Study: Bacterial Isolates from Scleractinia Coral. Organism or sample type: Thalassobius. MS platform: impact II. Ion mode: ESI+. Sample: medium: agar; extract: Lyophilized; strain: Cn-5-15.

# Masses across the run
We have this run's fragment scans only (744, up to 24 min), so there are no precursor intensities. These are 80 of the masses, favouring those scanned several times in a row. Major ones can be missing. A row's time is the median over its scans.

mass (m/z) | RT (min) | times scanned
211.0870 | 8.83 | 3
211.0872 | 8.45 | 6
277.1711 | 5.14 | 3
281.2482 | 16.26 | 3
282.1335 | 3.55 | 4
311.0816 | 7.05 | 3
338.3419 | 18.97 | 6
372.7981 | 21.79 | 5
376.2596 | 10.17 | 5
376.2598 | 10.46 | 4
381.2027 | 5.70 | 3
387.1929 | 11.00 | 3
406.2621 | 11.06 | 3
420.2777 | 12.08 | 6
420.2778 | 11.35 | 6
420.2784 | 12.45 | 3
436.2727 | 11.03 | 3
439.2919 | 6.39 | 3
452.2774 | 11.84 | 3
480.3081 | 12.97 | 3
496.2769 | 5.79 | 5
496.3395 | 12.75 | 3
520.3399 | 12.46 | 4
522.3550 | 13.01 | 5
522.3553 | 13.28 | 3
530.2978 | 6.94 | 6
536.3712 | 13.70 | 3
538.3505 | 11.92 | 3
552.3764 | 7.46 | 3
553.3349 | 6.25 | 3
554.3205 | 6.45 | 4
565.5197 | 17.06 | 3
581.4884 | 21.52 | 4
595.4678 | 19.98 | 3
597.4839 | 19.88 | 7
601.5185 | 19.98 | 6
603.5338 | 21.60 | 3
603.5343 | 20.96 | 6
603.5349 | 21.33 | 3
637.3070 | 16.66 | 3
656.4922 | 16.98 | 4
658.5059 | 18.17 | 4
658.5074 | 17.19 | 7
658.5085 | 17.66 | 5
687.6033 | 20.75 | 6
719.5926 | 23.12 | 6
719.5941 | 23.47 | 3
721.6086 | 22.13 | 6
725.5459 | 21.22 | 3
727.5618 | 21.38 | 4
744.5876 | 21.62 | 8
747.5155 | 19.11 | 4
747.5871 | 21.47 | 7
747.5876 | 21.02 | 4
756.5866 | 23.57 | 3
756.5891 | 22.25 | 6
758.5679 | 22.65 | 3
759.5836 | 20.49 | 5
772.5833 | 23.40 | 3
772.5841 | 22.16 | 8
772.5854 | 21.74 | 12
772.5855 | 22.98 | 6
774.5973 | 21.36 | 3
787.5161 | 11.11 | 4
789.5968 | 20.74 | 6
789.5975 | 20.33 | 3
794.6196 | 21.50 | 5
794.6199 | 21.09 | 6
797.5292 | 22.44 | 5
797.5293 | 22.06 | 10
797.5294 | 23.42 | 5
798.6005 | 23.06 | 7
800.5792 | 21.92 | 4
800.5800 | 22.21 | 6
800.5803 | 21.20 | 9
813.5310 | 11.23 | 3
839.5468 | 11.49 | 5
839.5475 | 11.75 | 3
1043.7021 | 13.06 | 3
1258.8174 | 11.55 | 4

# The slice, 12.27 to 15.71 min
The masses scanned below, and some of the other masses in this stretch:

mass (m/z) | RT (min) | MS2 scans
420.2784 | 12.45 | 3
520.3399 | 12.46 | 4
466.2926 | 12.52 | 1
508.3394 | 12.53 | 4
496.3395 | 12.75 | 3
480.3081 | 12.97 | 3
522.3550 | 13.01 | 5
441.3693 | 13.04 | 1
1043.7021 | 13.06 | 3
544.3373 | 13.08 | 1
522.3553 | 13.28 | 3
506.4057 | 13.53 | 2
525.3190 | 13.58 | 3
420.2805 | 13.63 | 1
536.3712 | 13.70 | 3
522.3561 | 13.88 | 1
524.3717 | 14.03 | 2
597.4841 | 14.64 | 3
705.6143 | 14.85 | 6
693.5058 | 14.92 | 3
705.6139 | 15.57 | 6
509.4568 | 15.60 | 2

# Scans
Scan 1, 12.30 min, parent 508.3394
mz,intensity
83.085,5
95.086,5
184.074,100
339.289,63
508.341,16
Fragments: 339.289 C21H39O3+, 184.074 C5H15NO4P+, 95.086 C7H11+, 83.085 C6H11+. A weak lead: LPC 17:1, C25H50NO7P, [M+H]+. (p = 0.65)

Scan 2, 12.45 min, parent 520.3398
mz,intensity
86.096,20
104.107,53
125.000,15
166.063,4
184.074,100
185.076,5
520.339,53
Assigned product ions: 184.074 C5H15NO4P+, 104.107 C5H14NO+, 86.096 C5H12N+. LPC 18:2, C26H50NO7P, [M+H]+; lysophosphatidylcholine by its class-specific fragments. The chain is known only by its carbons and double bonds.

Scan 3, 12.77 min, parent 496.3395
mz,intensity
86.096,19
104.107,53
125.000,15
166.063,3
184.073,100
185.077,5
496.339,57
Assigned product ions: 184.073 C5H15NO4P+, 104.107 C5H14NO+, 86.096 C5H12N+. LPC 16:0, C24H50NO7P, [M+H]+; lysophosphatidylcholine by its class-specific fragments. Branching and the place of the chain on the backbone are not determined.

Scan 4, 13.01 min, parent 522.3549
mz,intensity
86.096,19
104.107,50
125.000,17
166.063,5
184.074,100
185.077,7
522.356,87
Peaks explained: 184.074 C5H15NO4P+, 125.000 C2H6O4P+, 104.107 C5H14NO+, 86.096 C5H12N+. Level 3: LPC 18:1 | C26H52NO7P | [M+H]+.

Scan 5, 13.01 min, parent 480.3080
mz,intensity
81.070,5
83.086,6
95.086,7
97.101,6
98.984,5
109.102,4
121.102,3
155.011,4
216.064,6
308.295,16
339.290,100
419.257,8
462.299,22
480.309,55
lysophosphatidylethanolamine; LPE 18:1; C23H46NO7P; [M+H]+.

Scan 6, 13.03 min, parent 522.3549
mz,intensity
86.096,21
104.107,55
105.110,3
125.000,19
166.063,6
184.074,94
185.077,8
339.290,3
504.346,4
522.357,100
Assigned ions: 184.074 C5H15NO4P+, 104.107 C5H14NO+, 86.096 C5H12N+. Lipid: LPC 18:1 (C26H52NO7P, [M+H]+). The chain is known only by its carbons and double bonds.

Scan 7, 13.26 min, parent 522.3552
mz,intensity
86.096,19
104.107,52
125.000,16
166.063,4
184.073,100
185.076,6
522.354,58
LPC 18:1, C26H52NO7P, [M+H]+; lysophosphatidylcholine by its class-specific fragments.

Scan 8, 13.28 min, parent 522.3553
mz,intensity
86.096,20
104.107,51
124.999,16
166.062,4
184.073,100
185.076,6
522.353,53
Peaks explained: 184.073 C5H15NO4P+, 124.999 C2H6O4P+, 104.107 C5H14NO+, 86.096 C5H12N+. LPC 18:1, C26H52NO7P, [M+H]+; lysophosphatidylcholine by its class-specific fragments. Double-bond position and branching are not determined.

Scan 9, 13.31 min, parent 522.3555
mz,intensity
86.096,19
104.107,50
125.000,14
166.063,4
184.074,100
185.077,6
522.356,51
Fragment formulas: 184.074 C5H15NO4P+, 125.000 C2H6O4P+, 104.107 C5H14NO+, 86.096 C5H12N+. Lipid: LPC 18:1 (C26H52NO7P, [M+H]+). The chain is known only by its carbons and double bonds.

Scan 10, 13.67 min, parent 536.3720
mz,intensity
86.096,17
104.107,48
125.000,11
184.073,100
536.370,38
Peaks explained: 184.073 C5H15NO4P+, 104.107 C5H14NO+, 86.096 C5H12N+. LPC 19:1, C27H54NO7P, [M+H]+; lysophosphatidylcholine by its class-specific fragments. The chain is known only by its carbons and double bonds.

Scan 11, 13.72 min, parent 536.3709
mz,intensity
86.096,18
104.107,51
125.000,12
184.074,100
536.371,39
Fragment formulas: 184.074 C5H15NO4P+, 125.000 C2H6O4P+, 104.107 C5H14NO+, 86.096 C5H12N+. Lipid: LPC 19:1 (C27H54NO7P, [M+H]+).

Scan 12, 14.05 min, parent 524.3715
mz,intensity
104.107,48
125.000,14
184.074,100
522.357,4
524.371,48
Fragment formulas: 184.074 C5H15NO4P+, 125.000 C2H6O4P+, 104.107 C5H14NO+. Composition C26H55NO7P+; not identified further. (p = 1.00)

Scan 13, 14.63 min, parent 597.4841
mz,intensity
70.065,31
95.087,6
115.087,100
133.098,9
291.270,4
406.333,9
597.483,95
Fragment formulas: 406.333 C25H44NO3+, 133.098 C5H13N2O2+, 115.087 C5H11N2O+, 70.065 C4H8N+. Tentative composition C34H65N2O6+. (p = 0.70) Class: Carboxylic acids and derivatives.

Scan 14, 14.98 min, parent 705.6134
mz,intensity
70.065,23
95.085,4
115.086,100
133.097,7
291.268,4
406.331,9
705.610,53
Fragment formulas: 406.331 C25H44NO3+, 133.097 C5H13N2O2+, 115.086 C5H11N2O+, 70.065 C4H8N+. C43H81N2O5+; most likely C43H80N2O5 as [M+H]+. No structure assigned. (p = 0.99).
Chance of each structure for C43H80N2O5 [M+H]+: 0.17 CCCCCCCCC=CCCCCCCCC(=O)OC(C=CCCCCCCCC)CCCCCCCCC(=O)NC(CCCN)C(=O)O | 0.08 CCCCCCCCC=CCCCCCCCC(=O)OC(CCCCCCCC=CCCCCCCCC)CC(=O)NC(CCCN)C(=O)O (in silico) | 0.04 CCCCCCC=CCC=CCCCCCCCCCC(=O)OC(CCCCCCCC)CCCCCCCC(=O)NC(CCCN)C(=O)O | 0.71 other

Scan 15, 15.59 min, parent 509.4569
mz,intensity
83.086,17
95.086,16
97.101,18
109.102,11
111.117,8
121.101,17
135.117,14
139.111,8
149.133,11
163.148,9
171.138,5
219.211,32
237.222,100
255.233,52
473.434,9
Fragment formulas: 255.233 C16H31O2+, 237.222 C16H29O+, 219.211 C16H27+, 97.101 C7H13+. Composition C32H61O4+; not identified further. (p = 0.99)

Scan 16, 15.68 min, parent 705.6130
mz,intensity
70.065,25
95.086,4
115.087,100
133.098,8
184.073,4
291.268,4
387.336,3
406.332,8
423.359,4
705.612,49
Assigned product ions: 406.332 C25H44NO3+, 291.268 C20H35O+, 133.098 C5H13N2O2+, 115.087 C5H11N2O+, 70.065 C4H8N+. C43H81N2O5+; most likely C43H80N2O5 as [M+H]+. No structure assigned. (p = 0.99).
Chance of each structure for C43H80N2O5 [M+H]+: 0.17 CCCCCCCCC=CCCCCCCCC(=O)OC(C=CCCCCCCCC)CCCCCCCCC(=O)NC(CCCN)C(=O)O | 0.08 CCCCCCCCC=CCCCCCCCC(=O)OC(CCCCCCCC=CCCCCCCCC)CC(=O)NC(CCCN)C(=O)O (in silico) | 0.04 CCCCCCC=CCC=CCCCCCCCCCC(=O)OC(CCCCCCCC)CCCCCCCC(=O)NC(CCCN)C(=O)O | 0.71 other

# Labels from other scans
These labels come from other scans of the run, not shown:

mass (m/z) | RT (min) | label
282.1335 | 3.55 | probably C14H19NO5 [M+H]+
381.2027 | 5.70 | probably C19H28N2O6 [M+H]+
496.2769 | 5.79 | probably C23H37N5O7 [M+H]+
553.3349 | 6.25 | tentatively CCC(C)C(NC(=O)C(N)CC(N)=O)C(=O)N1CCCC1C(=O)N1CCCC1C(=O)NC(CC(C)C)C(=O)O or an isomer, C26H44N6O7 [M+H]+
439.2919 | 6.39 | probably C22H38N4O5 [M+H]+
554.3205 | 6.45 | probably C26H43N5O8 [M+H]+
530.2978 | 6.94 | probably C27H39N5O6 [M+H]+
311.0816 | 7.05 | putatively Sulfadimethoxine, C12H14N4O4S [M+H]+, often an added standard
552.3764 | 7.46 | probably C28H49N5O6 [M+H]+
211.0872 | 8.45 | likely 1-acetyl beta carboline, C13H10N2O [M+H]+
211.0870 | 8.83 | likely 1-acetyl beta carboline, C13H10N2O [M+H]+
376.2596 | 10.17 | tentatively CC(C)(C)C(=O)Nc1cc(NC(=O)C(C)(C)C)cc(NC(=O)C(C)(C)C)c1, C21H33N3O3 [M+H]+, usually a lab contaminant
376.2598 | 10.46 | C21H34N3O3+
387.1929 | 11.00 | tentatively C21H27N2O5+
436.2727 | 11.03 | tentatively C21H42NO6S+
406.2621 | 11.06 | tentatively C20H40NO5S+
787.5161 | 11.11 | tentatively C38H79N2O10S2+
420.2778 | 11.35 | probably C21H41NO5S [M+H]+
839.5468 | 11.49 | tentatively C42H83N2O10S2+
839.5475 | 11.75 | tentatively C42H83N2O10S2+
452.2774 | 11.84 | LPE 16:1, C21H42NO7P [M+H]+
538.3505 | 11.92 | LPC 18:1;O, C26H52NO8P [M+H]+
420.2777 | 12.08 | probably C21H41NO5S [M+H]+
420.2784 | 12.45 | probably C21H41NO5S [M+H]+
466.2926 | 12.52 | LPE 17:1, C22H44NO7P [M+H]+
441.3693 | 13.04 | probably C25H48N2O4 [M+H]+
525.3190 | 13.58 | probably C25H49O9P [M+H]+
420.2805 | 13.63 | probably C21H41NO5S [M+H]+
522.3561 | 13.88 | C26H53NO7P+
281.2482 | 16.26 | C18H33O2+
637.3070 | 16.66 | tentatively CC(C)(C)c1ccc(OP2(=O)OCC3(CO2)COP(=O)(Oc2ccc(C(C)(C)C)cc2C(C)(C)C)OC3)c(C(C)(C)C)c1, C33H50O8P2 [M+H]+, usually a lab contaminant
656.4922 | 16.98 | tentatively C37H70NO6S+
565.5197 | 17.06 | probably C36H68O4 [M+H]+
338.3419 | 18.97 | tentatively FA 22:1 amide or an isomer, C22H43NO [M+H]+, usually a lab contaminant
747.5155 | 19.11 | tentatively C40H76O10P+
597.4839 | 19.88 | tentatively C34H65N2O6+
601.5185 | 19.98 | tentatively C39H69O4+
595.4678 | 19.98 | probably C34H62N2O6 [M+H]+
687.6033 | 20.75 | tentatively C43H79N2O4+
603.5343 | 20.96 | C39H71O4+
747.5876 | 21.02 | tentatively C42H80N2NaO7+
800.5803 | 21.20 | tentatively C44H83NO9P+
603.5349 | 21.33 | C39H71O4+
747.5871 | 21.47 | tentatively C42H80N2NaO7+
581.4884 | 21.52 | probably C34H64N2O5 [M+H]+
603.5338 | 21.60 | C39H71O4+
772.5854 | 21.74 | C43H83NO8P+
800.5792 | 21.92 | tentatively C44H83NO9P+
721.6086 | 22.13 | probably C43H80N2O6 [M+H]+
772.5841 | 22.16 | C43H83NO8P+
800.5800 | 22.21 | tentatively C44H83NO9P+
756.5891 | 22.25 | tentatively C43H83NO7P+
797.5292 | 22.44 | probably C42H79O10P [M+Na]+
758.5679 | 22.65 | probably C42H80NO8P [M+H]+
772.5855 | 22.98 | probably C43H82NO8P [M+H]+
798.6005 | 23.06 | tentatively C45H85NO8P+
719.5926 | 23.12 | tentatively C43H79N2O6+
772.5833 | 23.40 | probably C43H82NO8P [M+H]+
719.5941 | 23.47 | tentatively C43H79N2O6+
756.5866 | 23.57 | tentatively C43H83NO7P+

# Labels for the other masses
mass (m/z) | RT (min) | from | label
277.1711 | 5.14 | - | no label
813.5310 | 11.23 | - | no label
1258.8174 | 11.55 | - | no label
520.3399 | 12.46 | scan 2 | LPC 18:2, C26H50NO7P [M+H]+
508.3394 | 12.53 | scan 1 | tentatively LPC 17:1, C25H50NO7P [M+H]+
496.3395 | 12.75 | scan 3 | LPC 16:0, C24H50NO7P [M+H]+
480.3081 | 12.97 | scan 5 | LPE 18:1, C23H46NO7P [M+H]+
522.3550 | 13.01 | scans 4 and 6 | LPC 18:1, C26H52NO7P [M+H]+
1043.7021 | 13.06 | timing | probably [2M+H]+ of the molecule that gives 522.3550 (LPC 18:1)
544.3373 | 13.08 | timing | probably [M+Na]+ of the molecule that gives 522.3550 (LPC 18:1)
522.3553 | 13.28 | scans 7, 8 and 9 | LPC 18:1, C26H52NO7P [M+H]+
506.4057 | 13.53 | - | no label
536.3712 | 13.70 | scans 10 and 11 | LPC 19:1, C27H54NO7P [M+H]+
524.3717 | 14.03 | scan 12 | C26H55NO7P+
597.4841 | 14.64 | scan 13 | tentatively C34H65N2O6+
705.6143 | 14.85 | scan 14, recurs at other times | probably C43H80N2O5 [M+H]+ (perhaps background, or a peak's tail)
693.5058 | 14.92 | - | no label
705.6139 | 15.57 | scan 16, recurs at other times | probably C43H80N2O5 [M+H]+ (perhaps background, or a peak's tail)
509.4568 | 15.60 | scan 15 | C32H61O4+
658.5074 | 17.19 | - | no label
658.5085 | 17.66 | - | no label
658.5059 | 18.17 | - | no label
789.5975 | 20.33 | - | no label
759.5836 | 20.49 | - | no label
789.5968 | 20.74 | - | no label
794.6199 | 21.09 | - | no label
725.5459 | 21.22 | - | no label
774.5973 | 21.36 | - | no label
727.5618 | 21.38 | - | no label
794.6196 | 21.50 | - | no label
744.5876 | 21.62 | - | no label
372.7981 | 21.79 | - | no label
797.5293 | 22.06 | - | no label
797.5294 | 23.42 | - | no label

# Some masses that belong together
- At 13.01 min, 3 masses probably come from one molecule, LPC 18:1 (C26H52NO7P): 522.3550 [M+H]+, 544.3373 [M+Na]+ and 1043.7021 [2M+H]+.